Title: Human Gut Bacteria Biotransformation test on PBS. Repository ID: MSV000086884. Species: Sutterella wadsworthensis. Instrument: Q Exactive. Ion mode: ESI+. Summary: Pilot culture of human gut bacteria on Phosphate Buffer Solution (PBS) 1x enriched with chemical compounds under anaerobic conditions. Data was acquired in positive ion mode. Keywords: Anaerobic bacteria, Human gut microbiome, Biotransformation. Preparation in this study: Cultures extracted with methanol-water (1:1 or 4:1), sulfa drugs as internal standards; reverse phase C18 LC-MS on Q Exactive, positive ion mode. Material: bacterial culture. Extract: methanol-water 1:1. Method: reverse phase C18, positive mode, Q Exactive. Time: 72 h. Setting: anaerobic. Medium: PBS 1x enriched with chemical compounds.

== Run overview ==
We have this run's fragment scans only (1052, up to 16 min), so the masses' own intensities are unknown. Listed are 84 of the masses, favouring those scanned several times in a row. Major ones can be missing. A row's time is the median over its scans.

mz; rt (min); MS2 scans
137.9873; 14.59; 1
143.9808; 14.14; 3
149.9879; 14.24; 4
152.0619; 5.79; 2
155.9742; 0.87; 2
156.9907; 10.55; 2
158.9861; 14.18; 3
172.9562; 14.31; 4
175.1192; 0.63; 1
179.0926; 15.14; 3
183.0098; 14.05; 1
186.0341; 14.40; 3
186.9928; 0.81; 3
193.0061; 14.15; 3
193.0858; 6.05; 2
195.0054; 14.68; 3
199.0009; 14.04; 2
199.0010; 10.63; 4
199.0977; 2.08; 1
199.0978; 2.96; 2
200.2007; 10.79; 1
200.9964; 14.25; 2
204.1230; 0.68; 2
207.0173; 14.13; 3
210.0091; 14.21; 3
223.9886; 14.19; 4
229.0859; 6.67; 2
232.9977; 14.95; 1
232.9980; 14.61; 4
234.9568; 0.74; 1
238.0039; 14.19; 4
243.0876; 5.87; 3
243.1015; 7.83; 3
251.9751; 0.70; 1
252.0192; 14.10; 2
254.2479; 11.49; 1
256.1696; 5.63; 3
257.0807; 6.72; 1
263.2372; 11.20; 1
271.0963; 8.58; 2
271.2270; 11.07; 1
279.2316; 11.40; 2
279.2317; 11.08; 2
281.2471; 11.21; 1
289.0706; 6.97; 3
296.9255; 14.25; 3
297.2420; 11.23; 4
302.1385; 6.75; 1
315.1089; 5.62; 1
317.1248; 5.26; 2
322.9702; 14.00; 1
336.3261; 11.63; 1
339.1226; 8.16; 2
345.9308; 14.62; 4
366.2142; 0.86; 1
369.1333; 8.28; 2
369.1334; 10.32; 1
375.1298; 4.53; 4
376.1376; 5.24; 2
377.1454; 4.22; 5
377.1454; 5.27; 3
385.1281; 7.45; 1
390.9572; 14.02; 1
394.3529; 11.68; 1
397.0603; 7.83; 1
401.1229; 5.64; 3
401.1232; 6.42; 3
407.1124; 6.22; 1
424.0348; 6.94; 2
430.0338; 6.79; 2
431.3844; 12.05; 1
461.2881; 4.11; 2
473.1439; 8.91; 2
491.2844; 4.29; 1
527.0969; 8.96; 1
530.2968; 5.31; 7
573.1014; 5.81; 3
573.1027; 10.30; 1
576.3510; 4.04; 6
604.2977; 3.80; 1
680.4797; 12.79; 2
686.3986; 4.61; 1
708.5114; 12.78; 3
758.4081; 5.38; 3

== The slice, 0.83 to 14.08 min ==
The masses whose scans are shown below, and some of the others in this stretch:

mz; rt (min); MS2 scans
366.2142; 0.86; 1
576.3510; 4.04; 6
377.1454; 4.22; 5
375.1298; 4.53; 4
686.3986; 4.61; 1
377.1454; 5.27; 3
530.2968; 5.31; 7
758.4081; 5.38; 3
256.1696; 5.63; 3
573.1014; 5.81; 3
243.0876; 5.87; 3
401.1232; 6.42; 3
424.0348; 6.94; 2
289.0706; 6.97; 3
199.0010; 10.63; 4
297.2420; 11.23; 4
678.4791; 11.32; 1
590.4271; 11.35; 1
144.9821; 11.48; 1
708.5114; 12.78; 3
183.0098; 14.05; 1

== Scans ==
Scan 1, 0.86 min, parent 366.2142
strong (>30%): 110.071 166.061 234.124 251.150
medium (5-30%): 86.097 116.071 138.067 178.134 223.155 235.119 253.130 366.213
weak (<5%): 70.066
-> [M+H]+ of C17H27N5O4; a weak lead is CC(C)CC(N)C(=O)NC(Cc1cnc[nH]1)C(=O)N1CCCC1C(=O)O or something close to it.
Structure candidates for C17H27N5O4 [M+H]+, most likely first: CC(C)CC(N)C(=O)NC(Cc1cnc[nH]1)C(=O)N1CCCC1C(=O)O: 0.39 | CCC(C)C(N)C(=O)NC(Cc1cnc[nH]1)C(=O)N1CCCC1C(=O)O: 0.17 | none of these: 0.44
Peaks: 366.213 precursor | 253.130 C11H17N4O3+ (C6H11NO lost) | 251.150 C12H19N4O2+ (C5H9NO2 lost) | 235.119 C11H15N4O2+ (C6H13NO2 lost) | 234.124 C12H16N3O2+ (C5H12N2O2 lost) | 223.155 C11H19N4O+ (C6H9NO3 lost) | 178.134 C10H16N3+ (C7H12N2O4 lost) | 166.061 C7H8N3O2+ | 138.067 C6H8N3O+ | 116.071 C5H10NO2+ | 110.071 C5H8N3+ | 86.097 C5H12N+ | 70.066 C4H8N+

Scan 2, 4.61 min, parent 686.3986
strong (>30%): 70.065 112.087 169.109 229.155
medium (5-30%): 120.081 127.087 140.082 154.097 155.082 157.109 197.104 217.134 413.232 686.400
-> [M+H]+ of C33H51N9O7; a weak lead is CCC(C)C(NC(=O)C1CCCN1C(=O)C(Cc1ccccc1)NC(=O)C1CCCN1C(=O)CNC(=O)C(N)CCCNC(=N)N)C(=O)O or something close to it. Likely class: Polypeptides.
Peaks: 686.400 precursor | 413.232 C25H33O5+ | 229.155 C11H21N2O3+ | 217.134 C13H17N2O+ | 197.104 C8H13N4O2+ | 169.109 C7H13N4O+ | 157.109 C6H13N4O+ | 155.082 C7H11N2O2+ | 154.097 C7H12N3O+ | 140.082 C6H10N3O+ | 127.087 C6H11N2O+ | 120.081 C8H10N+ | 112.087 C5H10N3+ | 70.065 C4H8N+

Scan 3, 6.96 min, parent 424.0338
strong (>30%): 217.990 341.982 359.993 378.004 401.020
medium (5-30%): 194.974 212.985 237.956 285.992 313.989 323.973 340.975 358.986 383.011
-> Ranked ion formulas (unconfirmed): C17H14NO10S+, score 0.13.

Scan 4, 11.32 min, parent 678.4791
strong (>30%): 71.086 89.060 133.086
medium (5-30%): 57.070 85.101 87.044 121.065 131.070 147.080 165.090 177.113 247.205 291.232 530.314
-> Likely formula C35H64O11 ([M+NH4]+, ion C35H68NO11+). Likely class: Phenol ethers.
Structure candidates for C35H64O11 [M+NH4]+, most likely first: CCCCCCCCCc1ccc(OCCOCCOCCOCCOCCOCCOCCOCCOCCOCCO)cc1: 0.29 | CCCCCCC(C)(C)c1ccc(OCCOCCOCCOCCOCCOCCOCCOCCOCCOCCO)cc1: 0.14 | CC(C)C(C)CC(C)(C)c1ccc(OCCOCCOCCOCCOCCOCCOCCOCCOCCOCCO)cc1: 0.06 | CC(C)CCCCCCc1ccc(OCCOCCOCCOCCOCCOCCOCCOCCOCCOCCO)cc1: 0.03 | none of these: 0.48
Peaks: 291.232 C19H31O2+ | 247.205 C17H27O+ | 177.113 C8H17O4+ | 165.090 C10H13O2+ | 147.080 C10H11O+ | 133.086 C6H13O3+ | 131.070 C6H11O3+ | 121.065 C8H9O+ | 89.060 C4H9O2+ | 87.044 C4H7O2+ | 85.101 C6H13+ | 71.086 C5H11+ | 57.070 C4H9+

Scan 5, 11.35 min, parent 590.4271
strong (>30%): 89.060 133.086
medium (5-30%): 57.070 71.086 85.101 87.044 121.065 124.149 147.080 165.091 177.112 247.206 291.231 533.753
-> [M+NH4]+ of C31H56O9; a weak lead is CCCCCCCCCc1ccc(OCCOCCOCCOCCOCCOCCOCCOCCO)cc1 or something close to it. Likely class: Phenol ethers.
Structure candidates for C31H56O9 [M+NH4]+, most likely first: CCCCCCCCCc1ccc(OCCOCCOCCOCCOCCOCCOCCOCCO)cc1: 0.42 | CCCCCCC(C)(C)c1ccc(OCCOCCOCCOCCOCCOCCOCCOCCO)cc1: 0.07 | CCC(C)CCC(CC)c1ccc(OCCOCCOCCOCCOCCOCCOCCOCCO)cc1: 0.03 | none of these: 0.48
Peaks: 247.206 C17H27O+ | 165.091 C10H13O2+ | 147.080 C10H11O+ | 121.065 C8H9O+ | 87.044 C4H7O2+ | 85.101 C6H13+ | 71.086 C5H11+ | 57.070 C4H9+

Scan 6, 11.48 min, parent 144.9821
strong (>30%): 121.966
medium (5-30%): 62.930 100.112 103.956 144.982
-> Likely inorganic or metal-containing ion.

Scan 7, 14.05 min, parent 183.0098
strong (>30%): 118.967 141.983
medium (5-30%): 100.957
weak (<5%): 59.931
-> Likely inorganic or metal-containing ion.

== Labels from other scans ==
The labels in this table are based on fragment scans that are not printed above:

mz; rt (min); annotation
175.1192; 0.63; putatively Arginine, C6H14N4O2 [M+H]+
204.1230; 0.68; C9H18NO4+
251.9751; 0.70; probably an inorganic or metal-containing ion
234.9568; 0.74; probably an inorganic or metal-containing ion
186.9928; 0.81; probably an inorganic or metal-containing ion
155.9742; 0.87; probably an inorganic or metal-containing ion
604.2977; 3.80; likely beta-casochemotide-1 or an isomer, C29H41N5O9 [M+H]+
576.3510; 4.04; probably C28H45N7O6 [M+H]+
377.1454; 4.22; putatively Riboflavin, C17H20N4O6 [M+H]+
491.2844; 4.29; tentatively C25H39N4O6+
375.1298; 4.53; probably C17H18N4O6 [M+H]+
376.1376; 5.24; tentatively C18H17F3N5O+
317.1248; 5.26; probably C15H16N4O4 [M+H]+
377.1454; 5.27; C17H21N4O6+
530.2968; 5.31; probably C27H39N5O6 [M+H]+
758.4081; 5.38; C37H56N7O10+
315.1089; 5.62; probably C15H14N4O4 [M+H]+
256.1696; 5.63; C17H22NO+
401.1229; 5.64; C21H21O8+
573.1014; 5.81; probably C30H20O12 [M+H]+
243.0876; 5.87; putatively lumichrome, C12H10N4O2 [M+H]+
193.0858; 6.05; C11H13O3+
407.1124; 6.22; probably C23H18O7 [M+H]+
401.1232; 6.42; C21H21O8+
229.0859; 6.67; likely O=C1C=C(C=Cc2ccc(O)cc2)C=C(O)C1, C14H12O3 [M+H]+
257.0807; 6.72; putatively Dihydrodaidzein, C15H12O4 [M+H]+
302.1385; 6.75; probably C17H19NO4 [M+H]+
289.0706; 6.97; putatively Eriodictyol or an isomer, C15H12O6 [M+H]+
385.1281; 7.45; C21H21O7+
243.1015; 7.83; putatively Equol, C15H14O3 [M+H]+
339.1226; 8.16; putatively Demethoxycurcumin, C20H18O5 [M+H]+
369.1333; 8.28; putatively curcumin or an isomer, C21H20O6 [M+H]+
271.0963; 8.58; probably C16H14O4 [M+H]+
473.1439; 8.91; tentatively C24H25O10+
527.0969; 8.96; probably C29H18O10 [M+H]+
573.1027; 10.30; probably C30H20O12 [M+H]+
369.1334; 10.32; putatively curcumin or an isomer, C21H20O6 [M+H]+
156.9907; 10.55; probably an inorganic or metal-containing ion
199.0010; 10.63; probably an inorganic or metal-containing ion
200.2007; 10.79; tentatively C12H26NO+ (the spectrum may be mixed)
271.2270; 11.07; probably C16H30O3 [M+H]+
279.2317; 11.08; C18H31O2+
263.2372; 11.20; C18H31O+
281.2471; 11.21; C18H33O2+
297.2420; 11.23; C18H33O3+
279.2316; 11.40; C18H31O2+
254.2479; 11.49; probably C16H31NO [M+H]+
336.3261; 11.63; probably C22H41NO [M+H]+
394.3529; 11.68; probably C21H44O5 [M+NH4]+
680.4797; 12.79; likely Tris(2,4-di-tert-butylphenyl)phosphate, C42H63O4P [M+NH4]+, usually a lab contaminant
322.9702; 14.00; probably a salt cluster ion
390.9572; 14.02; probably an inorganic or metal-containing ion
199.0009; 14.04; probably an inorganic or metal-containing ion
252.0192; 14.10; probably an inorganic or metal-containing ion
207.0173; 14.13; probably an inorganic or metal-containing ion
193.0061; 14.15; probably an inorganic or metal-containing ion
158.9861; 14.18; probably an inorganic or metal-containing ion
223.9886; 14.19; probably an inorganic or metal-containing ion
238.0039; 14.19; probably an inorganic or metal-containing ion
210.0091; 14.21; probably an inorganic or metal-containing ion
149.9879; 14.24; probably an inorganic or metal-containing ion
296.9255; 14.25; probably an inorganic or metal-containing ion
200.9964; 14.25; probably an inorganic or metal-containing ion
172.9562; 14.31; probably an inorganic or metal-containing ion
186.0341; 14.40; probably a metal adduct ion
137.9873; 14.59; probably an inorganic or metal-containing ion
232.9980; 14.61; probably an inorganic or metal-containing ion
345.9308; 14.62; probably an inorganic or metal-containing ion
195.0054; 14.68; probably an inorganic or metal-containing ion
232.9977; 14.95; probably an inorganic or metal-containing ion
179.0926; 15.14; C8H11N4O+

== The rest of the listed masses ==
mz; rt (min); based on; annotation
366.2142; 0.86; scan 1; tentatively CC(C)CC(N)C(=O)NC(Cc1cnc[nH]1)C(=O)N1CCCC1C(=O)O or an isomer, C17H27N5O4 [M+H]+
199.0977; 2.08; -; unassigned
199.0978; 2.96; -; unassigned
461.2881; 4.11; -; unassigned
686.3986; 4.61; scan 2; tentatively CCC(C)C(NC(=O)C1CCCN1C(=O)C(Cc1ccccc1)NC(=O)C1CCCN1C(=O)CNC(=O)C(N)CCCNC(=N)N)C(=O)O or an isomer, C33H51N9O7 [M+H]+
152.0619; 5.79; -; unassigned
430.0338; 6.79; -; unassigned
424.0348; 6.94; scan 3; unassigned
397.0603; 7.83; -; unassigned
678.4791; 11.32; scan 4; probably C35H64O11 [M+NH4]+
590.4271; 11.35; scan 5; tentatively CCCCCCCCCc1ccc(OCCOCCOCCOCCOCCOCCOCCOCCO)cc1 or an isomer, C31H56O9 [M+NH4]+, usually a lab contaminant
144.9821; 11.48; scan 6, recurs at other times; probably an inorganic or metal-containing ion (perhaps background, or a peak's tail)
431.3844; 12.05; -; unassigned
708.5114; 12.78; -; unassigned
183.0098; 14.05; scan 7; probably an inorganic or metal-containing ion
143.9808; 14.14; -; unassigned